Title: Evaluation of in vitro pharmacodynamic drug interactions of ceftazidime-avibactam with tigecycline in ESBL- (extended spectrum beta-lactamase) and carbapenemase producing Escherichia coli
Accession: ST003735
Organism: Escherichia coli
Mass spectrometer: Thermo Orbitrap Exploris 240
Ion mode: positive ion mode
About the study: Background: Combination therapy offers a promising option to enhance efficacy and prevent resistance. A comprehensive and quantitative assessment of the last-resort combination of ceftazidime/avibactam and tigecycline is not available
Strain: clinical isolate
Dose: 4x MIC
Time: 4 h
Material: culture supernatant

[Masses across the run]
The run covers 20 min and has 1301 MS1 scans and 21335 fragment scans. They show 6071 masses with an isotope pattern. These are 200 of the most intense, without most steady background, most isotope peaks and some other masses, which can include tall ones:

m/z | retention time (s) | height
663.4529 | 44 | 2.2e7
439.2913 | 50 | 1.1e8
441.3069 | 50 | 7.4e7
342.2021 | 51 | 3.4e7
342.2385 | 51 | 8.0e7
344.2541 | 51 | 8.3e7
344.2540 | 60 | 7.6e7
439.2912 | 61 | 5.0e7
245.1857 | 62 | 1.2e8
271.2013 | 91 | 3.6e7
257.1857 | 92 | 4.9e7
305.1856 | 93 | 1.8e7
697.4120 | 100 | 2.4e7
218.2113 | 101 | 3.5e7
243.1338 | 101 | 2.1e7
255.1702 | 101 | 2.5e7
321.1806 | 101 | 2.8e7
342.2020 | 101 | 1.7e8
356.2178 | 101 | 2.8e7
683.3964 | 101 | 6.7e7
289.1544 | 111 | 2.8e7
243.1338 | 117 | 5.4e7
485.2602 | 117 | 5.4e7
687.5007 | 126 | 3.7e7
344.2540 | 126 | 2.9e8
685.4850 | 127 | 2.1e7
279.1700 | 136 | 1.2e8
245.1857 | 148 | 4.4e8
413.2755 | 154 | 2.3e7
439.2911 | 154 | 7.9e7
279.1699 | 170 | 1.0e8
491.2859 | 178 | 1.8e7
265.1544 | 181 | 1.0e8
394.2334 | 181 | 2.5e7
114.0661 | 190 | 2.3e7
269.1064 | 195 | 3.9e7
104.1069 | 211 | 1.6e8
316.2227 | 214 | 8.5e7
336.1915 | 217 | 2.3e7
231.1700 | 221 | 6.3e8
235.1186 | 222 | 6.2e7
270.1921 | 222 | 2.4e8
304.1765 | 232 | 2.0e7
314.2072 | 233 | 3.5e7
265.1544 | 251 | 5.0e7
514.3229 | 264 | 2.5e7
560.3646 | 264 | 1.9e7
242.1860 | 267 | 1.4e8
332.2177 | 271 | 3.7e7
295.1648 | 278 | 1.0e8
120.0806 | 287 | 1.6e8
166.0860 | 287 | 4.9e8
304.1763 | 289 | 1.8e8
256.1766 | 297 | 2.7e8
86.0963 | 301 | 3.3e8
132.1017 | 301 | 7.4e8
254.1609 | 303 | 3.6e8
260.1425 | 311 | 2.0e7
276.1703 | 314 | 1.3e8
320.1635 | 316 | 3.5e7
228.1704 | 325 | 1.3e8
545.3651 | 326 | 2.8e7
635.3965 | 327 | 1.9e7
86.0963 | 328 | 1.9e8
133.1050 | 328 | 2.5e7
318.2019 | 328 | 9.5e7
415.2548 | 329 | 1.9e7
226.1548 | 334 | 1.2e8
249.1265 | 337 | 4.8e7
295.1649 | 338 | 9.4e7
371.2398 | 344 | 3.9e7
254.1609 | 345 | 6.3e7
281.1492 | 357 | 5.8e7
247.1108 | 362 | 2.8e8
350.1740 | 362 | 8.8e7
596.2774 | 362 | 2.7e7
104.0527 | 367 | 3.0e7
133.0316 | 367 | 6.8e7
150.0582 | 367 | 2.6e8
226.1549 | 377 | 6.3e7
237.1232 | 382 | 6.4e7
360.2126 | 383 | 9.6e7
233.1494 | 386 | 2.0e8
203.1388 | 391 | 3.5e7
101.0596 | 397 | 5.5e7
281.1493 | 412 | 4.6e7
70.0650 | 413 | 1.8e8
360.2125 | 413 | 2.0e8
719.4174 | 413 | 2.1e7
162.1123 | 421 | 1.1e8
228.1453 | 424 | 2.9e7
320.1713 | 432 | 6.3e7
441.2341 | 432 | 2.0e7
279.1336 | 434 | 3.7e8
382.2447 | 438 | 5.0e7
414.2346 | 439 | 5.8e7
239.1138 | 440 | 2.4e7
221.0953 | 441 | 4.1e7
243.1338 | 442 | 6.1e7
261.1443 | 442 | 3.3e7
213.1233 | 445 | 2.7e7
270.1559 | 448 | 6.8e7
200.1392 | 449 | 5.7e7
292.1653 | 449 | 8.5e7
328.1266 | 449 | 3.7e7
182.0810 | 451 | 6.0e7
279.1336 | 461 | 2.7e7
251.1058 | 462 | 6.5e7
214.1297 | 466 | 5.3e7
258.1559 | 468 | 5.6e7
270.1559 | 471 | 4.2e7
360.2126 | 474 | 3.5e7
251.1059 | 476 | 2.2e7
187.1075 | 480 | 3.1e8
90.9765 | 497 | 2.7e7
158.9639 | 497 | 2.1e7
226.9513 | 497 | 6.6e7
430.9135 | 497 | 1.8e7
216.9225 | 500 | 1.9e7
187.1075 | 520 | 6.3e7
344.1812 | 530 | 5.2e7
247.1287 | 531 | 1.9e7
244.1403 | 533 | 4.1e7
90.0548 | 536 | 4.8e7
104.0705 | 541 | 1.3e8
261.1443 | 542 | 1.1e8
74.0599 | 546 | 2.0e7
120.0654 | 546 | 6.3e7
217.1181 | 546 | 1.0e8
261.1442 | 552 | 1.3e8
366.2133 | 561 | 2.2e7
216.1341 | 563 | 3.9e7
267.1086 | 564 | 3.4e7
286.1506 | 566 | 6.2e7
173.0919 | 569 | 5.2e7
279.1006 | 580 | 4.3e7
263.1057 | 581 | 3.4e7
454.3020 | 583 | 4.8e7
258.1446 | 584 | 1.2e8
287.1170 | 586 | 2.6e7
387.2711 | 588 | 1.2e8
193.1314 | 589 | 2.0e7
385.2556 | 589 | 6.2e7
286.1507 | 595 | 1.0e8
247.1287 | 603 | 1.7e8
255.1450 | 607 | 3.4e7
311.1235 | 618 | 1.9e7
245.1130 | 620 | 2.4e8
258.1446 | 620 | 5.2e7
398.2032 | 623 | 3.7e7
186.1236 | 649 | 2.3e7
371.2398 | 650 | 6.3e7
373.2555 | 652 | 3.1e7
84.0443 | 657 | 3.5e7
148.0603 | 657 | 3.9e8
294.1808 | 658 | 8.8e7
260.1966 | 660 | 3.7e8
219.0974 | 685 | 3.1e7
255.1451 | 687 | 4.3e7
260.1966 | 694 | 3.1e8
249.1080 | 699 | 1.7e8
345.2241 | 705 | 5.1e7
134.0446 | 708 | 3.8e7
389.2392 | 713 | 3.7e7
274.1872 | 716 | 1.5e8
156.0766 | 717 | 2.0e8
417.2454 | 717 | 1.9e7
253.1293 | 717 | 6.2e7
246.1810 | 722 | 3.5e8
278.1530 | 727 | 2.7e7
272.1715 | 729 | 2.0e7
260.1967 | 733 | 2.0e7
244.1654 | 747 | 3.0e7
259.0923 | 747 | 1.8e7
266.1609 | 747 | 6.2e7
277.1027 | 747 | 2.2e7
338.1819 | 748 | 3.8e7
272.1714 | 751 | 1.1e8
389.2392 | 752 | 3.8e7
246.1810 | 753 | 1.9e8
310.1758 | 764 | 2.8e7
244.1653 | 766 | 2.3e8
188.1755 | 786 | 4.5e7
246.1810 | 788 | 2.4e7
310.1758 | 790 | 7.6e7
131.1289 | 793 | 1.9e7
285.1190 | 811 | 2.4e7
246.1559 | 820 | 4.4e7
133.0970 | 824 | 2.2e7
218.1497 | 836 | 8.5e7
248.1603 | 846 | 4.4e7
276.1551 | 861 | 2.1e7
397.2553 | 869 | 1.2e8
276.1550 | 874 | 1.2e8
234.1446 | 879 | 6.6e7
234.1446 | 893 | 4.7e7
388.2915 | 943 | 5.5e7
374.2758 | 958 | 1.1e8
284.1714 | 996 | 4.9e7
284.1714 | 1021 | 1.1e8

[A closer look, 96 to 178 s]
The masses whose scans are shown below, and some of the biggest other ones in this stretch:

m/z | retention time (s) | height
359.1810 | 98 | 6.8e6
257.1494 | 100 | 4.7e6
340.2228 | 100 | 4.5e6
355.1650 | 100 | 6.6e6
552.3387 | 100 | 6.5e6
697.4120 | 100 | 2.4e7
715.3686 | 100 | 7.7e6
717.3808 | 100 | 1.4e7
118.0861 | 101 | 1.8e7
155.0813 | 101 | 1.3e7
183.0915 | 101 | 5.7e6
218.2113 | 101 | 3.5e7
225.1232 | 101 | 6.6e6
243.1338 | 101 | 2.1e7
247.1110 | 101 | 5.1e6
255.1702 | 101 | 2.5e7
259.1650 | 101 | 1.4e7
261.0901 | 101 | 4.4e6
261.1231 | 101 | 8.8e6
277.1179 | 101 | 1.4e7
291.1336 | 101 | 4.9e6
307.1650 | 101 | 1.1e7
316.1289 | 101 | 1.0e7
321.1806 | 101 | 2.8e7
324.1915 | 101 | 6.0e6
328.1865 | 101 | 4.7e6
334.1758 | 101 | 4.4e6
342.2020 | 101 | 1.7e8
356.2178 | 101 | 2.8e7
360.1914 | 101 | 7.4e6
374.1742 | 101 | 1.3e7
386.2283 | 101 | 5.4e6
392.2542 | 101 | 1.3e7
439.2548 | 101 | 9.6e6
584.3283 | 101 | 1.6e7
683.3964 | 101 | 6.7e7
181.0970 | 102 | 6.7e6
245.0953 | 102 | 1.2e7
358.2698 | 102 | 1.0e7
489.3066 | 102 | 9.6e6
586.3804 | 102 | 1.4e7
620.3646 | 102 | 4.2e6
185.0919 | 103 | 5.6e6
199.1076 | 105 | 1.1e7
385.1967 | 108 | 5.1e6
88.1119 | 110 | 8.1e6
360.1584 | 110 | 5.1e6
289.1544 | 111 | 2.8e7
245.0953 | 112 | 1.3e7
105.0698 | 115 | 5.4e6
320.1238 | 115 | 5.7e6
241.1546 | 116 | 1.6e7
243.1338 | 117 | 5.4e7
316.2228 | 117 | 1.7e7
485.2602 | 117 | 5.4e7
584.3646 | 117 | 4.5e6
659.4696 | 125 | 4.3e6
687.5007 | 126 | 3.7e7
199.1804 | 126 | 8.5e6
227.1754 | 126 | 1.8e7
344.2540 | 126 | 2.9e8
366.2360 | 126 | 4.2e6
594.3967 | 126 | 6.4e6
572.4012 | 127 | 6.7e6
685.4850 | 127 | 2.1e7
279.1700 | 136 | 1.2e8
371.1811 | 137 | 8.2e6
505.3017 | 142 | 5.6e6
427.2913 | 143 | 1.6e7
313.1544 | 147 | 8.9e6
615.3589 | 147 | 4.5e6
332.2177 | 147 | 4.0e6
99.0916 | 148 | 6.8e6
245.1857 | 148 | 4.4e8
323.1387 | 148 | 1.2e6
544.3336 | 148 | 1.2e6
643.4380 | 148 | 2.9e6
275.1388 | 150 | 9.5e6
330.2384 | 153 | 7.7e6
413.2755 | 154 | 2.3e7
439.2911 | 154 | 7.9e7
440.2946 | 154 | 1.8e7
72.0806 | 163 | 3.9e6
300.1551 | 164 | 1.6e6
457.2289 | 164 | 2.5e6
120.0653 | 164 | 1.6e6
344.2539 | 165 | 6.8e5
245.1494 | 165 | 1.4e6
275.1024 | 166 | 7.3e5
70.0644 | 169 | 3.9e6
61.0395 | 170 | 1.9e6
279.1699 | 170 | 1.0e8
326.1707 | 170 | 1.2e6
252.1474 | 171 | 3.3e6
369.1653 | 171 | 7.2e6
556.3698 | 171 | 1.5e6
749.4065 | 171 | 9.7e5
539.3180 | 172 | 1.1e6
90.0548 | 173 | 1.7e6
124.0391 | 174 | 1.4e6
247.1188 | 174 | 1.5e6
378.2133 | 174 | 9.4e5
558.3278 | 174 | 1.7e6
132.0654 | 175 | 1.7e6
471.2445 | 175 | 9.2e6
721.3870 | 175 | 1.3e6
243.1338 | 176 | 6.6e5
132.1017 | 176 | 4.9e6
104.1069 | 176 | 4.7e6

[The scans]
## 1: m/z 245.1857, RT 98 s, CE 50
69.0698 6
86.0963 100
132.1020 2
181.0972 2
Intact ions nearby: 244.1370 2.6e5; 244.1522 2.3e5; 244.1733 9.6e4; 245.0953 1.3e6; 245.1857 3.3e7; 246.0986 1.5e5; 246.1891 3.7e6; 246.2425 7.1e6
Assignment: [M+H]+ of C12H24N2O3; a weak lead is H-Leu-Ile-OH, CCC(C)C(NC(=O)C(N)CC(C)C)C(=O)O or something close to it. (p = 0.58). Likely class: Carboxylic acids and derivatives.
Peak assignments:
69.0698 C5H9+
86.0963 C5H12N+

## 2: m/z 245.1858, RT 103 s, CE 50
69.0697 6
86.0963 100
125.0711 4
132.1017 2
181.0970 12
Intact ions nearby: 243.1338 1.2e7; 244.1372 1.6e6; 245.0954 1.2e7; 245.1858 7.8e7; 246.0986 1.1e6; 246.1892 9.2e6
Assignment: [M+H]+ of C12H24N2O3; a weak lead is H-Leu-Ile-OH, CCC(C)C(NC(=O)C(N)CC(C)C)C(=O)O or something close to it. (p = 0.57). Likely class: Carboxylic acids and derivatives.
Peak assignments:
69.0697 C5H9+
86.0963 C5H12N+

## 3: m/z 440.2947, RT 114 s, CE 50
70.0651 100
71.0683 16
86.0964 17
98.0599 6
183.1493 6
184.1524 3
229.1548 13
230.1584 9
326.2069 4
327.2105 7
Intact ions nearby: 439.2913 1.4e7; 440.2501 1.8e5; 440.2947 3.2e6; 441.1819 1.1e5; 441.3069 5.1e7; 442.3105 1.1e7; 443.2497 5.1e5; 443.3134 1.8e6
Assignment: C22H39N4O5+; most likely C22H38N4O5 as [M+H]+. No structure assigned. (p = 0.93) Likely class: Polypeptides. What was isolated is the M+1 isotope of that ion.

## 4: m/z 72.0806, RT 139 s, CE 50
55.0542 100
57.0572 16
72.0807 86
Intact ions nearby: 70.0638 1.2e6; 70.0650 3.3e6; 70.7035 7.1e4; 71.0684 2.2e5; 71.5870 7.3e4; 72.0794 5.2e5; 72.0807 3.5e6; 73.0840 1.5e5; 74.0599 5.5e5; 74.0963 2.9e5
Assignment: The ion is C4H10N+. Possibly formed in the source. (p = 1.00).
Peak assignments:
55.0542 C4H7+ loss of NH3
72.0807 C4H10N+ (precursor)

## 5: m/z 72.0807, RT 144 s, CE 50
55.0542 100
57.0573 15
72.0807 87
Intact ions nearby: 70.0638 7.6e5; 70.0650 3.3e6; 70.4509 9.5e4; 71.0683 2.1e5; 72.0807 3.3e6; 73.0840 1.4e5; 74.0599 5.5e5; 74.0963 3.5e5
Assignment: The ion is C4H10N+. Possibly formed in the source. (p = 1.00).
Peak assignments:
55.0542 C4H7+ loss of NH3
72.0807 C4H10N+ (precursor)

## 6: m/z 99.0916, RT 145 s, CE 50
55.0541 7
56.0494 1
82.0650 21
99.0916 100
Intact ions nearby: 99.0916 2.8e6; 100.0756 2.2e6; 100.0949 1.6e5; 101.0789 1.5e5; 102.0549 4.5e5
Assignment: The ion is C5H11N2+. (p = 1.00). Likely class: Organonitrogen compounds.
Peak assignments:
55.0541 C4H7+ loss of CH4N2
56.0494 C3H6N+ loss of C2H5N
82.0650 C5H8N+ loss of NH3
99.0916 C5H11N2+ (precursor)
Ranked candidates for C5H10N2 [M+H]+:
5-aminopentanenitrile, N#CCCCCN (44%)
not listed (56%)

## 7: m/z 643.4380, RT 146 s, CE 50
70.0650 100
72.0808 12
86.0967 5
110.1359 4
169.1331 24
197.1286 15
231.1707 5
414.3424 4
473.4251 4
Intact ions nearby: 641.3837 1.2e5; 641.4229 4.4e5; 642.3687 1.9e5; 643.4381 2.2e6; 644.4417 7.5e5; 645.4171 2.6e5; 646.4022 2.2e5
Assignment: Ion formula probably C31H59N6O8+. (p = 0.57).
Peak assignments:
70.0650 C4H8N+
72.0808 C4H10N+
86.0967 C5H12N+
169.1331 C9H17N2O+
197.1286 C10H17N2O2+
231.1707 C11H23N2O3+

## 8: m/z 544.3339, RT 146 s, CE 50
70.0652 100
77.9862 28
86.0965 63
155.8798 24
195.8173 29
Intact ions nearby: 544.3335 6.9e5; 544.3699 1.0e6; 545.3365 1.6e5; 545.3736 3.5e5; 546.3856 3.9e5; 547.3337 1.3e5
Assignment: Low-mass fragments fit 86.0965 C5H12N+, 70.0652 C4H8N+. Often a marker: 86.0965 (leucine or isoleucine immonium), 70.0652 (proline immonium); isomers are possible. No formula scored well. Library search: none. The spectrum may be mixed.

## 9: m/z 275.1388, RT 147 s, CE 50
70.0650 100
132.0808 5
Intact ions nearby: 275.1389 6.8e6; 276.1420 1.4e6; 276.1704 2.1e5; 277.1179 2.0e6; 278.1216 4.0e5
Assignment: C15H19N2O3+; most likely C15H18N2O3 as [M+H]+. No structure assigned. (p = 0.99). Likely class: Carboxylic acids and derivatives.
Peak assignments:
70.0650 C4H8N+
132.0808 C9H10N+
Ranked candidates for C15H18N2O3 [M+H]+:
O=C(O)C1Cc2ccccc2CN1C(=O)C1CCCN1 (15%)
not listed (85%)

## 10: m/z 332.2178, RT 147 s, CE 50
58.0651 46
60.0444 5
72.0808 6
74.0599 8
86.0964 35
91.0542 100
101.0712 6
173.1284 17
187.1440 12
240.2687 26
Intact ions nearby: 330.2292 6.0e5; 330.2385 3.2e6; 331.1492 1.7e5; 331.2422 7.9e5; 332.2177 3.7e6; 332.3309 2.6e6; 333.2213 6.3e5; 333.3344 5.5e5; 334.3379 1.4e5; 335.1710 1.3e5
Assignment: C15H30N3O5+; most likely C15H29N3O5 as [M+H]+. No structure assigned. (p = 0.97).
Peak assignments:
58.0651 C3H8N+
60.0444 C2H6NO+
72.0808 C4H10N+
74.0599 C3H8NO+
86.0964 C5H12N+
91.0542 C7H7+
101.0712 C4H9N2O+
173.1284 C8H17N2O2+
187.1440 C9H19N2O2+
Ranked candidates for C15H29N3O5 [M+H]+:
Ile-Thr-Val, CCC(C)C(N)C(=O)NC(C(=O)NC(C(=O)O)C(C)C)C(C)O (50%)
Leu-Thr-Val, CC(C)CC(N)C(=O)NC(C(=O)NC(C(=O)O)C(C)C)C(C)O (8%)
not listed (42%)

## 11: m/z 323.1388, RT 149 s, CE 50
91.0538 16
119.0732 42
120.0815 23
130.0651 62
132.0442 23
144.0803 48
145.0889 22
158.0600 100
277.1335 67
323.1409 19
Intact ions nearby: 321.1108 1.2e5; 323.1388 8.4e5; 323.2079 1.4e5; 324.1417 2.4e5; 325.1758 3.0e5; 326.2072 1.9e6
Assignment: The ion is C19H19N2O3+. (p = 0.99). Likely class: Carboxylic acids and derivatives.
Peak assignments:
91.0538 C7H7+
119.0732 C8H9N+•
120.0815 C8H10N+
130.0651 C9H8N+
132.0442 C8H6NO+
144.0803 C10H10N+
145.0889 C10H11N+•
158.0600 C10H8NO+
277.1335 C18H17N2O+ loss of CH2O2
323.1409 C19H19N2O3+ (precursor)

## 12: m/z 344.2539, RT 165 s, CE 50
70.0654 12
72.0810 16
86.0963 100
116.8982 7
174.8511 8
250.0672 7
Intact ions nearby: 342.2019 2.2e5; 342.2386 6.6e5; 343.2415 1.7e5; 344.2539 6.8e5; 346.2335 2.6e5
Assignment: The ion is C17H34N3O4+. (p = 0.99).
Peak assignments:
70.0654 C4H8N+
72.0810 C4H10N+
86.0963 C5H12N+

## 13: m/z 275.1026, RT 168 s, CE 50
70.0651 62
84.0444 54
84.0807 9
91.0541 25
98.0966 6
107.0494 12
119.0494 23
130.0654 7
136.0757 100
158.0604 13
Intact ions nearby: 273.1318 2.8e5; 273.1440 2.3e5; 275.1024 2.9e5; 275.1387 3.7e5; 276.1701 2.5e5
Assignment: Ion formula probably C14H15N2O4+. (p = 0.81) The spectrum may be mixed.
Peak assignments:
70.0651 C4H8N+
84.0444 C4H6NO+
84.0807 C5H10N+
91.0541 C7H7+
107.0494 C7H7O+
119.0494 C8H7O+
130.0654 C9H8N+
136.0757 C8H10NO+
158.0604 C10H8NO+

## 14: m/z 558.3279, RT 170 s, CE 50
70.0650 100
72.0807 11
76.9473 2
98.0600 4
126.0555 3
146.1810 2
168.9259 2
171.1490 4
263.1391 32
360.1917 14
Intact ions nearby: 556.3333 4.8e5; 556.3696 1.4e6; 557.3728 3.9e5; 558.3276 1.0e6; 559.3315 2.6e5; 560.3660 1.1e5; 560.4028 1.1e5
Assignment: [M+H]+ of C29H43N5O6; probably CC(C)C(N)C(=O)NC(C(=O)N1CCCC1C(=O)N1CCCC1C(=O)NC(Cc1ccccc1)C(=O)O)C(C)C or a near isomer. (p = 0.78).
Peak assignments:
70.0650 C4H8N+
72.0807 C4H10N+
98.0600 C5H8NO+
263.1391 C14H19N2O3+
360.1917 C19H26N3O4+

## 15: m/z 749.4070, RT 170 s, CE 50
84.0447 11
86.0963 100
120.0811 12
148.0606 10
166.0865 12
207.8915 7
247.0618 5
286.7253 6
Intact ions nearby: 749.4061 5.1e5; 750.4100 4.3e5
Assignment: Ion formula probably C36H57N6O11+. (p = 0.78).
Peak assignments:
84.0447 C4H6NO+
86.0963 C5H12N+
120.0811 C8H10N+
148.0606 C5H10NO4+
166.0865 C9H12NO2+

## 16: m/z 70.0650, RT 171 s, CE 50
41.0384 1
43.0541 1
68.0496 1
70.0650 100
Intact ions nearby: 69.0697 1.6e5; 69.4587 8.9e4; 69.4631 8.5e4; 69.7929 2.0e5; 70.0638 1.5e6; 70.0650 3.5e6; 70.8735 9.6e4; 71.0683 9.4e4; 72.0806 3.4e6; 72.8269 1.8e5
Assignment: The ion is C4H8N+. Possibly formed in the source. (p = 0.99).
Peak assignments:
41.0384 C3H5+ loss of CH3N
43.0541 C3H7+ loss of HCN
70.0650 C4H8N+ (precursor)

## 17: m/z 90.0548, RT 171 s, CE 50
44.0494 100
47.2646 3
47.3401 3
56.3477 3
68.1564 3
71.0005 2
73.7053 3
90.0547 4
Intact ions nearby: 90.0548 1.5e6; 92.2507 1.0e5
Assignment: C3H8NO2+; most likely C3H7NO2 as [M+H]+. No structure assigned. A better scan would help confirm this. (p = 0.78).
Peak assignments:
44.0494 C2H6N+ loss of CH2O2
90.0547 C3H8NO2+ (precursor)
Ranked candidates for C3H7NO2 [M+H]+:
Alanine, CC(N)C(=O)O (31%)
Sarcosine, CNCC(=O)O (3%)
not listed (66%)

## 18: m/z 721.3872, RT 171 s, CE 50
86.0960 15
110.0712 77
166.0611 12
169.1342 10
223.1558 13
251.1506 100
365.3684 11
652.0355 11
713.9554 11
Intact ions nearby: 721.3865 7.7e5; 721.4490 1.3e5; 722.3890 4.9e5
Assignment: Low-mass fragments fit 110.0712 C5H8N3+, 86.0960 C5H12N+. Often a marker: 110.0712 (histidine immonium); isomers are possible. No formula scored well. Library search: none.

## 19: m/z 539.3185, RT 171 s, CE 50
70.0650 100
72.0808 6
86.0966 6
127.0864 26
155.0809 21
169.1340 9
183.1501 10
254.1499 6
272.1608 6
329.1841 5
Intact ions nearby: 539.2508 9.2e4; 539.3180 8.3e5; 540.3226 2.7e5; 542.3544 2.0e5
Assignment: [M+H]+ of C25H42N6O7; a weak lead is CCC(C)C(NC(=O)C1CCCN1C(=O)CN)C(=O)NCC(=O)N1CCCC1C(=O)NC(C(=O)O)C(C)C or something close to it. (p = 0.51). Likely class: Polypeptides.
Peak assignments:
70.0650 C4H8N+
72.0808 C4H10N+
86.0966 C5H12N+
127.0864 C6H11N2O+
155.0809 C7H11N2O2+
169.1340 C9H17N2O+
254.1499 C12H20N3O3+
272.1608 C12H22N3O4+
Ranked candidates for C25H42N6O7 [M+H]+:
CCC(C)C(NC(=O)C1CCCN1C(=O)CN)C(=O)NCC(=O)N1CCCC1C(=O)NC(C(=O)O)C(C)C (17%)
CC(C)CC(NC(=O)C1CCCN1C(=O)CN)C(=O)NCC(=O)N1CCCC1C(=O)NC(C(=O)O)C(C)C (in silico) (5%)
not listed (78%)

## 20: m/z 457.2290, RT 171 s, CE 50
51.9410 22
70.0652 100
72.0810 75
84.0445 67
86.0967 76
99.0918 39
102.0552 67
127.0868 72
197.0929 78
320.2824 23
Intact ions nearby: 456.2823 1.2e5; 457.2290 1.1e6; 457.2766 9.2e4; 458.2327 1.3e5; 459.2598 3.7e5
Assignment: Low-mass fragments fit 127.0868 C6H11N2O+, 102.0552 C4H8NO2+, 99.0918 C5H11N2+, 86.0967 C5H12N+, 84.0445 C4H6NO+, 72.0810 C4H10N+, 70.0652 C4H8N+. Often a marker: 86.0967 (leucine or isoleucine immonium), 84.0445 (glutamate or glutamine fragment), 70.0652 (proline immonium); isomers are possible. Ranked ion formulas (unconfirmed): C17H35N6NaO5P+ 0.11. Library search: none.

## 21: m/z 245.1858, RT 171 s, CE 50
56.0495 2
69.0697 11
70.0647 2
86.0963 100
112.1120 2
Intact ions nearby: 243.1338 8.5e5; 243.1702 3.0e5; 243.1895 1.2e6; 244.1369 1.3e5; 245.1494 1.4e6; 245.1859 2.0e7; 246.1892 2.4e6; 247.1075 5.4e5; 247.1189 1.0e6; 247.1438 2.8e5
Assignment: [M+H]+ of C12H24N2O3; a weak lead is H-Leu-Ile-OH, CCC(C)C(NC(=O)C(N)CC(C)C)C(=O)O or something close to it. (p = 0.57). Likely class: Carboxylic acids and derivatives.
Peak assignments:
69.0697 C5H9+
86.0963 C5H12N+

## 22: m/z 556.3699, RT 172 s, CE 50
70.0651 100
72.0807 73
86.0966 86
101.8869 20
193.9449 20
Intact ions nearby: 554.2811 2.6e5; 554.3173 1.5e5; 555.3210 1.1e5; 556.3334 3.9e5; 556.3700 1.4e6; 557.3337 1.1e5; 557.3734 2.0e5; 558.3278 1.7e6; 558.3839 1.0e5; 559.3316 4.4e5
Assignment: Ion formula probably C27H50N5O7+. A better scan would help confirm this. (p = 0.70).
Peak assignments:
70.0651 C4H8N+
72.0807 C4H10N+
86.0966 C5H12N+

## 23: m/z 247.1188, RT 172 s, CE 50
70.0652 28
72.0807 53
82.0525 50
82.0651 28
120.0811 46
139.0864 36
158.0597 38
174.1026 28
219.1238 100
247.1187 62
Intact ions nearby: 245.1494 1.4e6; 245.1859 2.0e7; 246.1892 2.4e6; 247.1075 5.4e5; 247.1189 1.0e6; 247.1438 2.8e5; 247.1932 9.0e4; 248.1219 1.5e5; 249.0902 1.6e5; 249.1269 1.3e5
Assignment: Ion formula probably C12H15N4O2+. (p = 0.54) The spectrum may be mixed.
Peak assignments:
70.0652 C4H8N+
72.0807 C4H10N+
82.0651 C5H8N+
120.0811 C8H10N+
139.0864 C7H11N2O+
158.0597 C10H8NO+ loss of C2H7N3O
174.1026 C10H12N3+ loss of C2H3NO2
219.1238 C11H15N4O+ loss of CO
247.1187 C12H15N4O2+ (precursor)
Ranked candidates for C12H14N4O2 [M+H]+:
O=C1NC(Cc2cnc[nH]2)C(=O)N2C=CCCC12 (in silico) (8%)
CC(C)C=c1[nH]c(=O)c(=Cc2c[nH]cn2)nc1O (3%)
not listed (89%)

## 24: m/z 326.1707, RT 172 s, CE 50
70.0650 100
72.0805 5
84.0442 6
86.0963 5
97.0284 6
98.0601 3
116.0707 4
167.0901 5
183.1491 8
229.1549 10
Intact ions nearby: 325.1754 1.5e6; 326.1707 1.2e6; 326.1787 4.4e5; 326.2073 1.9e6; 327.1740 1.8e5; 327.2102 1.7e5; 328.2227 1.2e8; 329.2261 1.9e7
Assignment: C15H24N3O5+; most likely C15H23N3O5 as [M+H]+. No structure assigned. (p = 0.77) The spectrum may be mixed.
Peak assignments:
70.0650 C4H8N+
72.0805 C4H10N+
84.0442 C4H6NO+
86.0963 C5H12N+
97.0284 C5H5O2+
183.1491 C10H19N2O+
229.1549 C11H21N2O3+ loss of C4H3NO2
Ranked candidates for C15H23N3O5 [M+H]+:
CC(C)C(NC(=O)C1CCCN1C(=O)C1CCC(=O)N1)C(=O)O (in silico) (10%)
not listed (90%)

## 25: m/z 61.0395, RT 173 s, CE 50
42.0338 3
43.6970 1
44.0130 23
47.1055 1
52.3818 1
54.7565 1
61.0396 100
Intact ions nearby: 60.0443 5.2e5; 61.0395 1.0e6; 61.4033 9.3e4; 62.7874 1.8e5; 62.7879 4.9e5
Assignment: [M+H]+ of CH4N2O, probably Urea, NC(N)=O. (p = 0.79). Likely class: Organic carbonic acids and derivatives.
Peak assignments:
44.0130 CH2NO+ loss of NH3
61.0396 CH5N2O+ (precursor)
Ranked candidates for CH4N2O [M+H]+:
Urea, NC(N)=O (79%)
not listed (21%)

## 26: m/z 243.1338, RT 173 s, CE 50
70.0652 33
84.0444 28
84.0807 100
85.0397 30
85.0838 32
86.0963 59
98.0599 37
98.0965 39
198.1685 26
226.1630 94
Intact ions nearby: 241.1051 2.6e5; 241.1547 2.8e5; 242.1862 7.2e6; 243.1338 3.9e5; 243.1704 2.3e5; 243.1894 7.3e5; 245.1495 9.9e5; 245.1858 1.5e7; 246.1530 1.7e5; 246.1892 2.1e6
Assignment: C11H19N2O4+; most likely C11H18N2O4 as [M+H]+. No structure assigned. (p = 0.75) The spectrum may be mixed.
Peak assignments:
70.0652 C4H8N+
84.0444 C4H6NO+
84.0807 C5H10N+
85.0397 C3H5N2O+
86.0963 C5H12N+
98.0599 C5H8NO+
98.0965 C6H12N+

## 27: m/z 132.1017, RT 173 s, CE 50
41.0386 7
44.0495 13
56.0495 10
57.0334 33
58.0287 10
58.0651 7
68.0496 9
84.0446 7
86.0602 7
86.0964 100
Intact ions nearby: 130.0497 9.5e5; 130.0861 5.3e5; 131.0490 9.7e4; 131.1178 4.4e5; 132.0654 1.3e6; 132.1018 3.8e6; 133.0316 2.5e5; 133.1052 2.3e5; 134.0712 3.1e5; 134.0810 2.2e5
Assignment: [M+H]+ of C6H13NO2; probably Leucine, CC(C)CC(N)C(=O)O or a near isomer. (p = 0.83). Likely class: Carboxylic acids and derivatives.
Peak assignments:
41.0386 C3H5+ loss of C3H9NO2
44.0495 C2H6N+ loss of C4H8O2
56.0495 C3H6N+ loss of C3H8O2
57.0334 C3H5O+ loss of C3H9NO
58.0287 C2H4NO+ loss of C4H10O
58.0651 C3H8N+ loss of C3H6O2
68.0496 C4H6N+
84.0446 C4H6NO+
86.0602 C4H8NO+ loss of C2H6O
86.0964 C5H12N+ loss of CH2O2

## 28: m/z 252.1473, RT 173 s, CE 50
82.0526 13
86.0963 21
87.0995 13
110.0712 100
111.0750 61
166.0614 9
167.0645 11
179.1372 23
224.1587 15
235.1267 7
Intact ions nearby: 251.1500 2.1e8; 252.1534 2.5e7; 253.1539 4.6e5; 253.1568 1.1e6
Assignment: Low-mass fragments fit 110.0712 C5H8N3+, 86.0963 C5H12N+. Often a marker: 110.0712 (histidine immonium), 86.0963 (leucine or isoleucine immonium); isomers are possible. No formula scored well. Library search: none. The spectrum may be mixed.

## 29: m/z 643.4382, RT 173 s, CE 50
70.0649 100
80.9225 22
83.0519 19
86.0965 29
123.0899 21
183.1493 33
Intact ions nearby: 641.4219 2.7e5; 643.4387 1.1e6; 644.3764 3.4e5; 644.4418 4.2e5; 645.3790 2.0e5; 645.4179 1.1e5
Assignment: Low-mass fragments fit 86.0965 C5H12N+, 70.0649 C4H8N+. Often a marker: 86.0965 (leucine or isoleucine immonium), 70.0649 (proline immonium); isomers are possible. No formula scored well. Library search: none.

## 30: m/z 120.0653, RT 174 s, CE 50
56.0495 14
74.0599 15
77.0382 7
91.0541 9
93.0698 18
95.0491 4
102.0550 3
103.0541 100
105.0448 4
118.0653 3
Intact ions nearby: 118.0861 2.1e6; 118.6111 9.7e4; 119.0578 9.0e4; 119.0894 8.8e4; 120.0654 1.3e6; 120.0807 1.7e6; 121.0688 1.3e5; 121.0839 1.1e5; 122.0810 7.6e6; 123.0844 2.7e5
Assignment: The ion is C4H10NO3+. The spectrum may be mixed.

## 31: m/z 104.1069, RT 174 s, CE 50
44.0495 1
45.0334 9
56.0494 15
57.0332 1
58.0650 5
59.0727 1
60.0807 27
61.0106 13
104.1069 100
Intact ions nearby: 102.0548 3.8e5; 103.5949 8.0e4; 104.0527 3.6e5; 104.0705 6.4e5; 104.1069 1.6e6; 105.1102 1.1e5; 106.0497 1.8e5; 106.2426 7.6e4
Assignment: [M]+ of C5H14NO, probably Choline, C[N+](C)(C)CCO. (p = 0.89).
Peak assignments:
44.0495 C2H6N+ loss of C3H8O
45.0334 C2H5O+ loss of C3H9N
56.0494 C3H6N+
58.0650 C3H8N+ dimethyliminium
60.0807 C3H10N+ protonated trimethylamine
104.1069 C5H14NO+ (precursor)
Ranked candidates for C5H14NO [M]+:
Choline, C[N+](C)(C)CCO (89%)
not listed (11%)

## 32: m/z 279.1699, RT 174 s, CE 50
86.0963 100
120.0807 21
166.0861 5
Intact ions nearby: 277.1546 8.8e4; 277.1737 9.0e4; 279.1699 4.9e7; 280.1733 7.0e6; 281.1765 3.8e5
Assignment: [M+H]+ of C15H22N2O3; a weak lead is H-Leu-Phe-OH, CC(C)CC(N)C(=O)NC(Cc1ccccc1)C(=O)O or something close to it. (p = 0.53). Likely class: Carboxylic acids and derivatives.
Peak assignments:
86.0963 C5H12N+
120.0807 C8H10N+
166.0861 C9H12NO2+

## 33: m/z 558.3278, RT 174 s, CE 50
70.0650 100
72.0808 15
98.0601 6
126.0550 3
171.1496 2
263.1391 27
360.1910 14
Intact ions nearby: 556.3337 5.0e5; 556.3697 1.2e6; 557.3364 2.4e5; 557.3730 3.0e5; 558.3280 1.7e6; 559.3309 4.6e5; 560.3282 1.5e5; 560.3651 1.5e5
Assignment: [M+H]+ of C29H43N5O6; probably CC(C)C(N)C(=O)NC(C(=O)N1CCCC1C(=O)N1CCCC1C(=O)NC(Cc1ccccc1)C(=O)O)C(C)C or a near isomer. (p = 0.78).
Peak assignments:
70.0650 C4H8N+
72.0808 C4H10N+
98.0601 C5H8NO+
263.1391 C14H19N2O3+
360.1910 C19H26N3O4+

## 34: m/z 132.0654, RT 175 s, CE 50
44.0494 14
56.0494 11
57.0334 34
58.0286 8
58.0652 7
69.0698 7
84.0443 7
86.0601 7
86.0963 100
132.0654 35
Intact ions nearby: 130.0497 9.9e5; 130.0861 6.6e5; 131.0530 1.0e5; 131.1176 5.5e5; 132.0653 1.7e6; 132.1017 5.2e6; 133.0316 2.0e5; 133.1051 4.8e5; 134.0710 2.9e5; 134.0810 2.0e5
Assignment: The ion is C5H10NO3+. Some main peaks are unassigned, so the spectrum may be mixed. The spectrum may be mixed.

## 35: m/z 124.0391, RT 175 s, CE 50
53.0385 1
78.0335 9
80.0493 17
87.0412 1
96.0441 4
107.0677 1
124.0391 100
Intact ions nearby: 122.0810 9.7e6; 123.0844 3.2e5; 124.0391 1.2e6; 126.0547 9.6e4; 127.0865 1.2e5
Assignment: [M+H]+ of C6H5NO2, probably nicotinic acid, O=C(O)c1cccnc1. (p = 0.87). Likely class: Pyridines and derivatives.
Peak assignments:
53.0385 C4H5+ loss of C2HNO2
78.0335 C5H4N+ loss of CH2O2
80.0493 C5H6N+ loss of CO2
96.0441 C5H6NO+ loss of CO
124.0391 C6H6NO2+ (precursor)
Ranked candidates for C6H5NO2 [M+H]+:
nicotinic acid, O=C(O)c1cccnc1 (87%)
not listed (13%)

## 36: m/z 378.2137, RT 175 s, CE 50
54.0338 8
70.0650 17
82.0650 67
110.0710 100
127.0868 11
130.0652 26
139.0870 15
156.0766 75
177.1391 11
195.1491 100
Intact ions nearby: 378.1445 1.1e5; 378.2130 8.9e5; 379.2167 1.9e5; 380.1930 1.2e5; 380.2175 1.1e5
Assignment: Ranked ion formulas (unconfirmed): C18H28N5O4+ 0.55. Top candidate: [M+H]+ of C18H27N5O4. Assuming C18H28N5O4+: fragments: 195.1491 C11H19N2O+, 177.1391 C11H17N2+, 156.0766 C6H10N3O2+, 139.0870 C7H11N2O+, 130.0652 C9H8N+, 127.0868 C6H11N2O+, 110.0710 C5H8N3+, 82.0650 C5H8N+, 70.0650 C4H8N+, 54.0338 C3H4N+. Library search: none.

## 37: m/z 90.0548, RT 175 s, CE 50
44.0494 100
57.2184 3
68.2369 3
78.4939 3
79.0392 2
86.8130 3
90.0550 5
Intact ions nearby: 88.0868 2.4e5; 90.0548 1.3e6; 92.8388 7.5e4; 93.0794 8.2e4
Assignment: C3H8NO2+; most likely C3H7NO2 as [M+H]+. No structure assigned. A better scan would help confirm this. (p = 0.78).
Peak assignments:
44.0494 C2H6N+ loss of CH2O2
90.0550 C3H8NO2+ (precursor)
Ranked candidates for C3H7NO2 [M+H]+:
Alanine, CC(N)C(=O)O (31%)
Sarcosine, CNCC(=O)O (3%)
beta-Alanine, NCCC(=O)O (3%)
not listed (63%)

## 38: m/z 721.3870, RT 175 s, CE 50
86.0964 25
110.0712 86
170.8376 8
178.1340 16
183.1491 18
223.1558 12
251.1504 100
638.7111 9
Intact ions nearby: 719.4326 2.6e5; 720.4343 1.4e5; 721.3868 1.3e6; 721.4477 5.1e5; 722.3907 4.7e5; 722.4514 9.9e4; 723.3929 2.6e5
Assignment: Ion formula probably C36H54N6NaO8+. Another ion of the same compound would help confirm this. (p = 0.72).
Peak assignments:
86.0964 C5H12N+
110.0712 C5H8N3+
178.1340 C10H16N3+
183.1491 C10H19N2O+
223.1558 C11H19N4O+
251.1504 C12H19N4O2+

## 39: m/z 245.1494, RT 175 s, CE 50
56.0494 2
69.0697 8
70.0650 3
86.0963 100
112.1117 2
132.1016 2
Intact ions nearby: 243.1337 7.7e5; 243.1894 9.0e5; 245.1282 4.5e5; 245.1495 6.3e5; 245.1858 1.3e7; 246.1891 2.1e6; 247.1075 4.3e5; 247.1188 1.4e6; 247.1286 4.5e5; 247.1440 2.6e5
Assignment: C11H21N2O4+; most likely C11H20N2O4 as [M+H]+. No structure assigned. (p = 0.89) The spectrum may be mixed.
Peak assignments:
69.0697 C5H9+
86.0963 C5H12N+

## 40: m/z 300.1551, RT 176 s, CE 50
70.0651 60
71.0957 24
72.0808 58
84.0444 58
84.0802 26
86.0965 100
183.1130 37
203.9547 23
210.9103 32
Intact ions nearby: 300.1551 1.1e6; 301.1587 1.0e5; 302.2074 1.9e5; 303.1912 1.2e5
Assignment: Ion formula probably C13H22N3O5+. (p = 0.86).
Peak assignments:
70.0651 C4H8N+
72.0808 C4H10N+
84.0444 C4H6NO+
84.0802 C5H10N+
86.0965 C5H12N+
183.1130 C9H15N2O2+

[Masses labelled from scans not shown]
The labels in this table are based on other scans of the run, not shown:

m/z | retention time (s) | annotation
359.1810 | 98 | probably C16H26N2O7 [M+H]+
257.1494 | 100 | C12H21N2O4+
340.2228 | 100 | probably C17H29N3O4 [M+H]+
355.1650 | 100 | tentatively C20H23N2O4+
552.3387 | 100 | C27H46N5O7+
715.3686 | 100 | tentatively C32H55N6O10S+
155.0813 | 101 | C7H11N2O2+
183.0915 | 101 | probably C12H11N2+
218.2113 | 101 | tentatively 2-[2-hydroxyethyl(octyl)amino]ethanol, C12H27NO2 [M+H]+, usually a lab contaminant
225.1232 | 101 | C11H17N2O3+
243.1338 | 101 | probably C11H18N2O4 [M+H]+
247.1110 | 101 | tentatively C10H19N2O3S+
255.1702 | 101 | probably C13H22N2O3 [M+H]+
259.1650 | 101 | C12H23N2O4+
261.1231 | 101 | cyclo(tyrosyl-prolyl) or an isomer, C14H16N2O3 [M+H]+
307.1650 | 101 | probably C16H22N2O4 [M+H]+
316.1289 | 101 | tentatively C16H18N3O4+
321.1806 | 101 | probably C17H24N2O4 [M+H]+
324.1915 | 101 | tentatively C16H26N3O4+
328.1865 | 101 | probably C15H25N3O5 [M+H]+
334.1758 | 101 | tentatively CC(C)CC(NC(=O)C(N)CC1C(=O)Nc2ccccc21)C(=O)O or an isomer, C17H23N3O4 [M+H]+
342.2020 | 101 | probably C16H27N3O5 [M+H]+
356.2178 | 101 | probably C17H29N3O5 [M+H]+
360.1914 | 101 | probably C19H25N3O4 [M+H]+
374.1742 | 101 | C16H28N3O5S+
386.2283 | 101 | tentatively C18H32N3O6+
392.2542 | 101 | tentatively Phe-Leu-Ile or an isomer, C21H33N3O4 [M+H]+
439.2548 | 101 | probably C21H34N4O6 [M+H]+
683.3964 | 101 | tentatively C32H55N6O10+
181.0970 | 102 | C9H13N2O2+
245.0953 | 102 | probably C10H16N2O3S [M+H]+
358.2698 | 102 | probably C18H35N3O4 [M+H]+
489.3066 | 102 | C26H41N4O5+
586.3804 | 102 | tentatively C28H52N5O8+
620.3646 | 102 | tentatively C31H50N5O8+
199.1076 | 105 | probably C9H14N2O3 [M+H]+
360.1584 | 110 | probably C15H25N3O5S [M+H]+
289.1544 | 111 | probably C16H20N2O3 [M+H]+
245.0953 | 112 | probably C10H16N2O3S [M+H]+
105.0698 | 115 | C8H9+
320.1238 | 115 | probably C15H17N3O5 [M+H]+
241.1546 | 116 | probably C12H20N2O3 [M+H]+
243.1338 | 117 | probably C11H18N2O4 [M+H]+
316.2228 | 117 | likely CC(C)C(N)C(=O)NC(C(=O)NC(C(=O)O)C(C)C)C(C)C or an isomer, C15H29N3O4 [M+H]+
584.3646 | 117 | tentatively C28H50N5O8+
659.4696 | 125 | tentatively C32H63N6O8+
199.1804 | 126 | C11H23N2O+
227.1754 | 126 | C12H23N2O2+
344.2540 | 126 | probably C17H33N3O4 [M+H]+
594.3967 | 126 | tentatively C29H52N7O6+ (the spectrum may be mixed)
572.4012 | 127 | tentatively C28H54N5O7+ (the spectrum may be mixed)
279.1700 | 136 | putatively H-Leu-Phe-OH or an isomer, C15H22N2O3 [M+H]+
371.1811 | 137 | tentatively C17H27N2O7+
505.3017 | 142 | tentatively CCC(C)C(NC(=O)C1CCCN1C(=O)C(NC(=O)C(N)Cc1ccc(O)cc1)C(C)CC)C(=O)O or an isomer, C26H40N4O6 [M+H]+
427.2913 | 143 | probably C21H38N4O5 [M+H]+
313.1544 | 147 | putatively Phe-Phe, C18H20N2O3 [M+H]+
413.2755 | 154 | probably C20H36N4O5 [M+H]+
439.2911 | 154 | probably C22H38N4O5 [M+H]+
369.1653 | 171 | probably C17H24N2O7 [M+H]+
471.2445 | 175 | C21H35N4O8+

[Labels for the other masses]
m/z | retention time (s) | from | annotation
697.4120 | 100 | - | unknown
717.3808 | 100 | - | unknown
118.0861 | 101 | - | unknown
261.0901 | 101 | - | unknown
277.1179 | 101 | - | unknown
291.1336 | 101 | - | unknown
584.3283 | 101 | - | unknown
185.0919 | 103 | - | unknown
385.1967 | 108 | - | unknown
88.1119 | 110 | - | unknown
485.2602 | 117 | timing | probably [2M+H]+ of the molecule that gives 243.1338 (C11H18N2O4)
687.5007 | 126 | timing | probably [2M+H]+ of the molecule that gives 344.2540 (C17H33N3O4)
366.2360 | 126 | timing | probably [M+Na]+ of the molecule that gives 344.2540 (C17H33N3O4)
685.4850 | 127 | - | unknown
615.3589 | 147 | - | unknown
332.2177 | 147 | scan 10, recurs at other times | probably C15H29N3O5 [M+H]+ (perhaps background, or a peak's tail)
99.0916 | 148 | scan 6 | C5H11N2+
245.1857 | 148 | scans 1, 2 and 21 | tentatively H-Leu-Ile-OH or an isomer, C12H24N2O3 [M+H]+
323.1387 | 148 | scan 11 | C19H19N2O3+
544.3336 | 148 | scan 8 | unknown
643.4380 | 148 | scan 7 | tentatively C31H59N6O8+
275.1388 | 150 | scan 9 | probably C15H18N2O3 [M+H]+
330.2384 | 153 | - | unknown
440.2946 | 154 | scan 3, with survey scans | probably an isotope peak of 439.2911
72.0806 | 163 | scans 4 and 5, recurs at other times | C4H10N+ (perhaps background, or a peak's tail)
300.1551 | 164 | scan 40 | tentatively C13H22N3O5+
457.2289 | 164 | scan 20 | unknown
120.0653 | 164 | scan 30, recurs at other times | probably C4H10NO3+ (the spectrum may be mixed) (perhaps background, or a peak's tail)
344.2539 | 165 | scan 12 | C17H34N3O4+
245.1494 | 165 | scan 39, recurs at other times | probably C11H20N2O4 [M+H]+ (the spectrum may be mixed) (perhaps background, or a peak's tail)
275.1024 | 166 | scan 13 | tentatively C14H15N2O4+ (the spectrum may be mixed)
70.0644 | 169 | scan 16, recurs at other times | C4H8N+ (perhaps background, or a peak's tail)
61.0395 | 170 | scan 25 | likely Urea, CH4N2O [M+H]+
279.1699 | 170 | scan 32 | tentatively H-Leu-Phe-OH or an isomer, C15H22N2O3 [M+H]+
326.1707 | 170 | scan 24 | probably C15H23N3O5 [M+H]+ (the spectrum may be mixed)
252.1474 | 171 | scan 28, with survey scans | probably an isotope peak of 251.1500
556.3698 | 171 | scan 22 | tentatively C27H50N5O7+
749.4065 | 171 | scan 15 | tentatively C36H57N6O11+
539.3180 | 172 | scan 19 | tentatively CCC(C)C(NC(=O)C1CCCN1C(=O)CN)C(=O)NCC(=O)N1CCCC1C(=O)NC(C(=O)O)C(C)C or an isomer, C25H42N6O7 [M+H]+
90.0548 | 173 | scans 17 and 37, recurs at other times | probably C3H7NO2 [M+H]+ (perhaps background, or a peak's tail)
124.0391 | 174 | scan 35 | likely nicotinic acid, C6H5NO2 [M+H]+
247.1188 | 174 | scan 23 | tentatively C12H15N4O2+ (the spectrum may be mixed)
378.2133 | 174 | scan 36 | unknown
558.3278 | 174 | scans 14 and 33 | likely CC(C)C(N)C(=O)NC(C(=O)N1CCCC1C(=O)N1CCCC1C(=O)NC(Cc1ccccc1)C(=O)O)C(C)C or an isomer, C29H43N5O6 [M+H]+
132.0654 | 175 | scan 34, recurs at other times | probably C5H10NO3+ (the spectrum may be mixed) (perhaps background, or a peak's tail)
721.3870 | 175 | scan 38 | tentatively C36H54N6NaO8+
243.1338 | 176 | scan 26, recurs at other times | probably C11H18N2O4 [M+H]+ (the spectrum may be mixed) (perhaps background, or a peak's tail)
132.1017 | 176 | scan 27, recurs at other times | likely Leucine or an isomer, C6H13NO2 [M+H]+ (perhaps background, or a peak's tail)
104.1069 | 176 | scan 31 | likely Choline, C5H14NO [M]+

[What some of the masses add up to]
- At 117 s, 2 masses probably come from one molecule, C11H18N2O4: 243.1338 [M+H]+ and 485.2602 [2M+H]+.
- At 126 s, 3 masses probably come from one molecule, C17H33N3O4: 344.2540 [M+H]+, 366.2360 [M+Na]+ and 687.5007 [2M+H]+.